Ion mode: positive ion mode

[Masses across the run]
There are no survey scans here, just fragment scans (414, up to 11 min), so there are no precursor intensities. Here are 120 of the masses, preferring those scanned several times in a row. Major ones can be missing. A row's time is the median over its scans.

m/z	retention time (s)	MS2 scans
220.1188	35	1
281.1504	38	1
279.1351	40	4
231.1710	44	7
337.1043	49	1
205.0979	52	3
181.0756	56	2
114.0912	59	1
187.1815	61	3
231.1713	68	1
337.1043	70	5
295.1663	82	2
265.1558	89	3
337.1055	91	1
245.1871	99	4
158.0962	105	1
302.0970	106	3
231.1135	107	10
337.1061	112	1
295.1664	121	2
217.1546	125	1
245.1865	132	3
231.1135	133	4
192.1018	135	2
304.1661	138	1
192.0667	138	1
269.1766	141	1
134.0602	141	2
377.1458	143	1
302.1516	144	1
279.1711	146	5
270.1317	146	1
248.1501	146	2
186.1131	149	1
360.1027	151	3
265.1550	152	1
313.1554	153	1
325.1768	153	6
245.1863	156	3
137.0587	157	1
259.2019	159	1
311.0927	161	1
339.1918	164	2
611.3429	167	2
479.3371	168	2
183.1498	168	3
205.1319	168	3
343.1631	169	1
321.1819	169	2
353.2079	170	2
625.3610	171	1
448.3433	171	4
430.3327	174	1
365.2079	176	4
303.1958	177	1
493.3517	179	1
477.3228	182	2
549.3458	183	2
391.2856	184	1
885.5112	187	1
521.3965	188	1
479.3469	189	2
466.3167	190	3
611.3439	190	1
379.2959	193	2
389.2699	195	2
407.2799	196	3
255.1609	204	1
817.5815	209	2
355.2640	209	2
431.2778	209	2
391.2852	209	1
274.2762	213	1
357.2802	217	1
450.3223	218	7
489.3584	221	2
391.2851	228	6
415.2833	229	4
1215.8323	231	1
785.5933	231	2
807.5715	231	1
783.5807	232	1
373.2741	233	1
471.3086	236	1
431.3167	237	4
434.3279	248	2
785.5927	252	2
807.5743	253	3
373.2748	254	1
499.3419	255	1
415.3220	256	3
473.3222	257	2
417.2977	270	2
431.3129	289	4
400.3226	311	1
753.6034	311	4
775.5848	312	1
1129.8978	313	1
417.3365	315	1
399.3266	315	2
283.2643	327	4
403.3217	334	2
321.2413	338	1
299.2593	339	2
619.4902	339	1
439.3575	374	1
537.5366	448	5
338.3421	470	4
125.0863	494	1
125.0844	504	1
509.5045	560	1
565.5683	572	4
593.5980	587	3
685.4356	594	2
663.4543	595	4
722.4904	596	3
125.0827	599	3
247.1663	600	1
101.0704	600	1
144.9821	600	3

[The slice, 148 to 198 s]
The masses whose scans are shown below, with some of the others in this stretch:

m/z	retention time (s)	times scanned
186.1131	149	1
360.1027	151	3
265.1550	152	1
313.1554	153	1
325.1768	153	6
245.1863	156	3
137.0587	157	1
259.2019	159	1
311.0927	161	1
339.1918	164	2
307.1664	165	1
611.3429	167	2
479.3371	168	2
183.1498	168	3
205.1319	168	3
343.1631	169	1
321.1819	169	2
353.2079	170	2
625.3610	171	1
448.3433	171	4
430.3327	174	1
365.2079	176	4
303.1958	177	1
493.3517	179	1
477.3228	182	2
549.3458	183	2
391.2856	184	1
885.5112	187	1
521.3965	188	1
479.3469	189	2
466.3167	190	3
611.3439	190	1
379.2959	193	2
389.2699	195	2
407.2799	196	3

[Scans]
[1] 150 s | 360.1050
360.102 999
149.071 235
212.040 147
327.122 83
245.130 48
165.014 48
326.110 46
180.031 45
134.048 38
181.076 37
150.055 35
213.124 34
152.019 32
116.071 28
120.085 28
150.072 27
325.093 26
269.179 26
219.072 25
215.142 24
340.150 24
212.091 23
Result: Small ions: 116.071 C5H10NO2+.

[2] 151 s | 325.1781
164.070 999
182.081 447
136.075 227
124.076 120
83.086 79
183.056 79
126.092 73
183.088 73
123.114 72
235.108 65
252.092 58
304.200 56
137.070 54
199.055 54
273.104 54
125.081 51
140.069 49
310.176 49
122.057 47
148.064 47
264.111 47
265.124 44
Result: Ion formula probably C16H25N2O5+. This scan alone may not settle the call.
Peak assignments: 83.086: C6H11+; 124.076: C7H10NO+; 126.092: C7H12NO+; 136.075: C8H10NO+; 137.070: C7H9N2O+; 164.070: C9H10NO2+; 182.081: C9H12NO3+; 235.108: C12H15N2O3+ (loss of C4H10O2)

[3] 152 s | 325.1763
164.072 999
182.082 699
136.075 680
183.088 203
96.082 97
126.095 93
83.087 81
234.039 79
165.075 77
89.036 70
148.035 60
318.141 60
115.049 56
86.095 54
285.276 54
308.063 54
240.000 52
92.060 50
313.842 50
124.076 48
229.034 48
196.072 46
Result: Likely formula C16H24N2O5 ([M+H]+, ion C16H25N2O5+). This scan alone may not settle the call.
Peak assignments: 96.082: C6H10N+; 124.076: C7H10NO+; 136.075: C8H10NO+; 182.082: C9H12NO3+; 183.088: C9H13NO3+•

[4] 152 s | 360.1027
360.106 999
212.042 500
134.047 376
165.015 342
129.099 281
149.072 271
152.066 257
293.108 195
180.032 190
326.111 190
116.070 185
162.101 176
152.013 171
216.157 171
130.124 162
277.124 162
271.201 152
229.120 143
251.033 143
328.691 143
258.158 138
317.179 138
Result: Small ions: 116.070 C5H10NO2+.

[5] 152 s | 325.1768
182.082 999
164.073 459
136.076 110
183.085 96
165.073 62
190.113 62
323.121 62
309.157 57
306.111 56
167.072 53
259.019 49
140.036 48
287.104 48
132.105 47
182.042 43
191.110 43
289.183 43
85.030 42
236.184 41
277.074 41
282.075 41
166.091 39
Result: Ion formula probably C16H25N2O5+. This scan alone may not settle the call.
Peak assignments: 136.076: C8H10NO+; 182.082: C9H12NO3+

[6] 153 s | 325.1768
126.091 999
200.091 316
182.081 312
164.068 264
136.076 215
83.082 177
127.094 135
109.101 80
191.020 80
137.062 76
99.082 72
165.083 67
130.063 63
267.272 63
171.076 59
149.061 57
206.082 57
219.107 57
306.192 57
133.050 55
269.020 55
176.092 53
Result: Ion formula probably C16H25N2O5+.
Peak assignments: 109.101: C8H13+; 126.091: C7H12NO+; 133.050: C5H9O4+; 136.076: C8H10NO+; 171.076: C7H11N2O3+; 176.092: C7H14NO4+; 182.081: C9H12NO3+; 200.091: C9H14NO4+; 206.082: C11H12NO3+

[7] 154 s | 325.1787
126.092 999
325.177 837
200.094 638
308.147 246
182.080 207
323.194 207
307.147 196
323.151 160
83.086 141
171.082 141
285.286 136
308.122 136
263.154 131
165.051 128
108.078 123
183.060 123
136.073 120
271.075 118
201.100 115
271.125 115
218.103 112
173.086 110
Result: Small ions: 126.092 C7H12NO+, 83.086 C6H11+.

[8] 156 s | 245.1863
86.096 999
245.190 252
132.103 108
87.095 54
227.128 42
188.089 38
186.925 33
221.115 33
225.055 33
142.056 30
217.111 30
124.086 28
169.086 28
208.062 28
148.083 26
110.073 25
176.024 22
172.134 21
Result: Likely formula C12H24N2O3 ([M+H]+, ion C12H25N2O3+). Likely class: Carboxylic acids and derivatives. This scan alone may not settle the call.
Peak assignments: 86.096: C5H12N+; 132.103: C6H14NO2+
Possible structures for C12H24N2O3 [M+H]+ (probability): Leucylleucine, CC(C)CC(N)C(=O)NC(CC(C)C)C(=O)O 0.10; H-Leu-Ile-OH, CCC(C)C(NC(=O)C(N)CC(C)C)C(=O)O 0.07; H-Ile-Leu-OH, CCC(C)C(N)C(=O)NC(CC(C)C)C(=O)O 0.04; none of these 0.79

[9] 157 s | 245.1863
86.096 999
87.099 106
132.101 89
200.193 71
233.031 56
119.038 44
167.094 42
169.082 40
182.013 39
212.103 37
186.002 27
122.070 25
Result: Likely formula C12H24N2O3 ([M+H]+, ion C12H25N2O3+). Likely class: Carboxylic acids and derivatives. This scan alone may not settle the call.
Peak assignments: 86.096: C5H12N+; 132.101: C6H14NO2+
Possible structures for C12H24N2O3 [M+H]+ (probability): Leucylleucine, CC(C)CC(N)C(=O)NC(CC(C)C)C(=O)O 0.25; H-Leu-Ile-OH, CCC(C)C(NC(=O)C(N)CC(C)C)C(=O)O 0.10; H-Ile-Leu-OH, CCC(C)C(N)C(=O)NC(CC(C)C)C(=O)O 0.04; Isoleucylisoleucine, CCC(C)C(N)C(=O)NC(C(=O)O)C(C)CC 0.03; none of these 0.58

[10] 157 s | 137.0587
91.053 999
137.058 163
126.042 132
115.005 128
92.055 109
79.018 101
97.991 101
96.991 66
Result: Likely formula C8H8O2 ([M+H]+, ion C8H9O2+). This scan alone may not settle the call.
Peak assignments: 79.018: C5H3O+ (loss of C3H6O); 91.053: C7H7+ (loss of CH2O2); 137.058: C8H9O2+ (precursor)
Possible structures for C8H8O2 [M+H]+ (probability): Phenylacetic acid, O=C(O)Cc1ccccc1 0.22; 2-Hydroxyacetophenone, O=C(CO)c1ccccc1 0.04; none of these 0.74

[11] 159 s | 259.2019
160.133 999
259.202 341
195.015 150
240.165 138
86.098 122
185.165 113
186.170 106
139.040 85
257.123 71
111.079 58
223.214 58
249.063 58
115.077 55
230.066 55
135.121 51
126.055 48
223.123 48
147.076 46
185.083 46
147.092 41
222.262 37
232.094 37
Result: Candidate ion formulas, none certain: C13H27N2O3+, score 0.19.

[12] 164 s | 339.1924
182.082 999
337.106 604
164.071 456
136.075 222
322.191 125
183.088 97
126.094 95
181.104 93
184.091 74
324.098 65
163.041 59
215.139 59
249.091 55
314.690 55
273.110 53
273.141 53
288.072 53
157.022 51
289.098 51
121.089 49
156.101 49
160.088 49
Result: Ion formula probably C17H27N2O5+. This scan alone may not settle the call.
Peak assignments: 136.075: C8H10NO+; 156.101: C8H14NO2+; 164.071: C9H10NO2+; 182.082: C9H12NO3+; 215.139: C10H19N2O3+

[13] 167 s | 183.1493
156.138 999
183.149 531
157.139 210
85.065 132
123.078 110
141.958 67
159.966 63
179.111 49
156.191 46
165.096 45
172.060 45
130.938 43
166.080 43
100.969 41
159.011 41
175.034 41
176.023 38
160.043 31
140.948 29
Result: Likely formula C10H18N2O ([M+H]+, ion C10H19N2O+). This scan alone may not settle the call.
Peak assignments: 85.065: C5H9O+ (loss of C5H10N2); 156.138: C9H18NO+ (loss of HCN); 183.149: C10H19N2O+ (precursor)

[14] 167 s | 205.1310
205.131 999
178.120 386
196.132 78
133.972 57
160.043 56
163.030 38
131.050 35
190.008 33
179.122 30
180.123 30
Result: Elutes with scan 13, and the two masses fit one molecule, C10H18N2O, as [M+H]+ there and [M+Na]+ here. So this ion is probably C10H18N2NaO+.
Peak assignments: 178.120: C9H17NNaO+ (loss of HCN); 205.131: C10H18N2NaO+ (precursor)

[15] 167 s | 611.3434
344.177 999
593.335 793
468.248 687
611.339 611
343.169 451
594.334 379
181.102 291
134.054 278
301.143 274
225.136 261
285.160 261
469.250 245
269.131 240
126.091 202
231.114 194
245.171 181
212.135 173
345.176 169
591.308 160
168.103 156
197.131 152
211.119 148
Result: Likely formula C33H46N4O7 ([M+H]+, ion C33H47N4O7+). Likely class: Tetrapyrroles and derivatives. This scan alone may not settle the call.
Peak assignments: 126.091: C7H12NO+; 181.102: C14H13+; 197.131: C15H17+; 211.119: C9H15N4O2+; 225.136: C12H19NO3+•; 269.131: C21H17+; 285.160: C17H21N2O2+; 343.169: C24H23O2+; 345.176: C14H25N4O6+; 468.248: C26H34N3O5+; 593.335: C33H45N4O6+ (loss of H2O); 611.339: C33H47N4O7+ (precursor)
Possible structures for C33H46N4O7 [M+H]+ (probability): CCC1C(C=C2NC(Cc3[nH]c(CC4NC(=O)C(C(C)O)=C4C)c(C)c3CCC(=O)O)=C(CCC(=O)O)C2C)NC(=O)C1C 0.06; CC=C1C(O)NC(Cc2[nH]c(C=c3[nH]c(=C(O)C4NC(=O)C(C)C4CC)c(C)c3CCC(=O)O)c(CCC(=O)O)c2C)C1C 0.04; none of these 0.90

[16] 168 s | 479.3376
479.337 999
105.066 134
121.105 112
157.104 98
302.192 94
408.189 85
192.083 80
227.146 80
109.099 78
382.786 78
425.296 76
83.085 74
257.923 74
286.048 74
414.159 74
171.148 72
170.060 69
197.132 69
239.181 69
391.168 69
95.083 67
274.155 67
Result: Ion formula probably C28H47O6+. This scan alone may not settle the call.

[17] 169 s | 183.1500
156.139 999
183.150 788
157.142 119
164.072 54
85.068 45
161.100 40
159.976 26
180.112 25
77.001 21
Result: Likely formula C10H18N2O ([M+H]+, ion C10H19N2O+). This scan alone may not settle the call.
Peak assignments: 156.139: C9H18NO+ (loss of HCN); 183.150: C10H19N2O+ (precursor)

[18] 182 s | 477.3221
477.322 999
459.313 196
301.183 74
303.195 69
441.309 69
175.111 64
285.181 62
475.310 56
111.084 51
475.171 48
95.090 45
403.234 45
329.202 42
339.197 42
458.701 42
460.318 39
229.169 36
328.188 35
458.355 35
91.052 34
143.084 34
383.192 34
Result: Ion formula probably C28H45O6+.

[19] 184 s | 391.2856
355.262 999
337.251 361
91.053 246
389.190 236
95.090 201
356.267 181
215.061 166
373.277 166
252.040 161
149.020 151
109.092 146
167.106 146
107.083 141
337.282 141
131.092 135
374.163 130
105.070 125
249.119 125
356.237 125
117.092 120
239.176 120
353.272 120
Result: The ion is C24H39O4+. Some main peaks are unassigned, so the spectrum may be mixed.

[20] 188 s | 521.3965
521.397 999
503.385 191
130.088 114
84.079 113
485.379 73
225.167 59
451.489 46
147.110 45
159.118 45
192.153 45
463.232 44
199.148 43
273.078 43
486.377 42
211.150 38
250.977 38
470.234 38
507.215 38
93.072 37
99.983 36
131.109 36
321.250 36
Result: Tentatively CC(CCC(=O)NCCCCC(N)C(=O)O)C1CCC2C3CCC4CC(O)CCC4(C)C3CC(O)C12C or a related isomer (C30H52N2O5, [M+H]+).

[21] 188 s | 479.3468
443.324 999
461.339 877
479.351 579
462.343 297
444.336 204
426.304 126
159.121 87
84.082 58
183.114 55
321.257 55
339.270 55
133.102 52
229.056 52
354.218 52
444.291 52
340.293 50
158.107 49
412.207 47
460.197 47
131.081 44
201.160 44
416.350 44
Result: Likely formula C27H46N2O5 ([M+H]+, ion C27H47N2O5+).
Peak assignments: 131.081: C5H11N2O2+; 133.102: C10H13+; 201.160: C10H21N2O2+; 321.257: C24H33+; 339.270: C24H35O+; 443.324: C27H43N2O3+ (loss of 2 H2O); 444.336: C27H44N2O3+•; 461.339: C27H45N2O4+ (loss of H2O); 479.351: C27H47N2O5+ (precursor)
Possible structures for C27H46N2O5 [M+H]+ (probability): CC(CCC(=O)NCCC(=O)NO)C1CCC2C3C(O)CC4CC(O)CCC4(C)C3CCC12C 0.25; none of these 0.75

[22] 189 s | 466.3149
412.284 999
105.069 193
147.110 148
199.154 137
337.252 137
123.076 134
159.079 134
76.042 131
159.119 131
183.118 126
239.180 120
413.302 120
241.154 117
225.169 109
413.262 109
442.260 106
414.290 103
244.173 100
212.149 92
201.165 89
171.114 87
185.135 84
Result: Likely glycocholic acid, CC(CCC(=O)NCC(=O)O)C1CCC2C3C(O)CC4CC(O)CCC4(C)C3CC(O)C12C or a close isomer (C26H43NO6, [M+H]+).

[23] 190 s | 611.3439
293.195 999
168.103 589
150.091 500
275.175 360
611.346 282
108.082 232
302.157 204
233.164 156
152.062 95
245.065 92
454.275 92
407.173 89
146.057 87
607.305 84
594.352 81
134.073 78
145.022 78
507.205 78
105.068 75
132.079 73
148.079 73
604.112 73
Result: Likely formula C33H46N4O7 ([M+H]+, ion C33H47N4O7+). Likely class: Tetrapyrroles and derivatives. This scan alone may not settle the call.
Peak assignments: 146.057: C4H8N3O3+; 150.091: C9H12NO+; 168.103: C9H14NO2+; 233.164: C14H21N2O+; 275.175: C16H23N2O2+; 293.195: C14H29O6+; 407.173: C22H23N4O4+; 454.275: C31H36NO2+; 611.346: C33H47N4O7+ (precursor)

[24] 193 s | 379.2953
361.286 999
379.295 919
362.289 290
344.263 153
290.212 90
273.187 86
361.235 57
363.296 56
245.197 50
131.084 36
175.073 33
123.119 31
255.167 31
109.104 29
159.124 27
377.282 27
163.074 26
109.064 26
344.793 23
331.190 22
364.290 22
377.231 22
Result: Ion formula probably C22H39N2O3+. This scan alone may not settle the call.
Peak assignments: 290.212: C18H28NO2+ (loss of C4H11NO); 361.286: C22H37N2O2+ (loss of H2O); 379.295: C22H39N2O3+ (precursor)

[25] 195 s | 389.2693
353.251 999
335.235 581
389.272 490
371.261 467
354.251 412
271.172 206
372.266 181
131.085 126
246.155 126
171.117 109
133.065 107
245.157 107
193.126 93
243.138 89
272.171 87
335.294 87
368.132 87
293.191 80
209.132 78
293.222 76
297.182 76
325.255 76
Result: The ion is C24H37O4+. This scan alone may not settle the call.

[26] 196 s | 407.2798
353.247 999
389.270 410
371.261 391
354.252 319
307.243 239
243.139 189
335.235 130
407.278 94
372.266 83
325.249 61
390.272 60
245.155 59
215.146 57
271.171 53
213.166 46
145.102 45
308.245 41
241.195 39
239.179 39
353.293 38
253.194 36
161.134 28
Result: Tentatively 3-alpha-7-beta-12-keto, CC(CCC(=O)O)C1CCC2C3C(O)CC4CC(O)CCC4(C)C3CC(=O)C12C (C24H38O5, [M+H]+). Likely class: Steroids and steroid derivatives. This scan alone may not settle the call.
Peak assignments: 145.102: C11H13+; 245.155: C16H21O2+; 307.243: C23H31+; 335.235: C24H31O+; 353.247: C24H33O2+ (loss of 3 H2O); 389.270: C24H37O4+ (loss of H2O); 407.278: C24H39O5+ (precursor)
Possible structures for C24H38O5 [M+H]+ (probability): 3-alpha-7-beta-12-keto, CC(CCC(=O)O)C1CCC2C3C(O)CC4CC(O)CCC4(C)C3CC(=O)C12C 0.54; 3alpha,12beta-Dihydroxy-11-oxo-5beta-cholan-24-oic Acid, CC(CCC(=O)O)C1CCC2C3CCC4CC(O)CCC4(C)C3C(=O)C(O)C12C 0.07; 7-Ketodeoxycholic acid, CC(CCC(=O)O)C1CCC2C3C(=O)CC4CC(O)CCC4(C)C3CC(O)C12C 0.04; none of these 0.35

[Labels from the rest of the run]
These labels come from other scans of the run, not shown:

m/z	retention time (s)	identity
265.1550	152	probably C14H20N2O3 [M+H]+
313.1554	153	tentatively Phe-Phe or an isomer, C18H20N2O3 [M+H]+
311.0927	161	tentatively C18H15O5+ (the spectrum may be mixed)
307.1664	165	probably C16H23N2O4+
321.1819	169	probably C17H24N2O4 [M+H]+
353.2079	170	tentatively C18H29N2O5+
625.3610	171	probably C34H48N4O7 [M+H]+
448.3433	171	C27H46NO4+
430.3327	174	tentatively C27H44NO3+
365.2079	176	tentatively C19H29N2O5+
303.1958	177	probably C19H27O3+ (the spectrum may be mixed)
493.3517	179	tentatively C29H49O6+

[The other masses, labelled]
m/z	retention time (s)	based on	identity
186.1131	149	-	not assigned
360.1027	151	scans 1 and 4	not assigned
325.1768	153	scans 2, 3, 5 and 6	probably C16H24N2O5 [M+H]+
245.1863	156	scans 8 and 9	probably C12H24N2O3 [M+H]+
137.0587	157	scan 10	probably C8H8O2 [M+H]+
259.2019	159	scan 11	not assigned
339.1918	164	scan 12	tentatively C17H27N2O5+
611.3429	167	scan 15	probably C33H46N4O7 [M+H]+
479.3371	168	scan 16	tentatively C28H47O6+
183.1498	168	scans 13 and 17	probably C10H18N2O [M+H]+
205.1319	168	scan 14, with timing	probably [M+Na]+ of the molecule that gives 183.1498 (C10H18N2O)
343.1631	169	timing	probably [M+Na]+ of the molecule that gives 321.1819 (C17H24N2O4)
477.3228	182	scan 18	tentatively C28H45O6+
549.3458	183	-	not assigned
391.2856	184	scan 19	probably C24H39O4+ (the spectrum may be mixed)
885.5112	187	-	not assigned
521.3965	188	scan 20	tentatively CC(CCC(=O)NCCCCC(N)C(=O)O)C1CCC2C3CCC4CC(O)CCC4(C)C3CC(O)C12C or an isomer, C30H52N2O5 [M+H]+
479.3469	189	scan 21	probably C27H46N2O5 [M+H]+
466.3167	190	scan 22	likely glycocholic acid or an isomer, C26H43NO6 [M+H]+
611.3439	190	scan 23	probably C33H46N4O7 [M+H]+
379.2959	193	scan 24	tentatively C22H39N2O3+
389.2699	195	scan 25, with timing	probably [M+H-H2O]+ of the molecule that gives 407.2799 (tentatively 3-alpha-7-beta-12-keto)
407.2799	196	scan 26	tentatively 3-alpha-7-beta-12-keto, C24H38O5 [M+H]+

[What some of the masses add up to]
- At 168 s, 2 masses probably come from one molecule, C10H18N2O: 183.1498 [M+H]+ and 205.1319 [M+Na]+.
- At 169 s, 2 masses probably come from one molecule, C17H24N2O4: 321.1819 [M+H]+ and 343.1631 [M+Na]+.
- At 196 s, 2 masses probably come from one molecule, tentatively 3-alpha-7-beta-12-keto (C24H38O5): 407.2799 [M+H]+ and 389.2699 [M+H-H2O]+.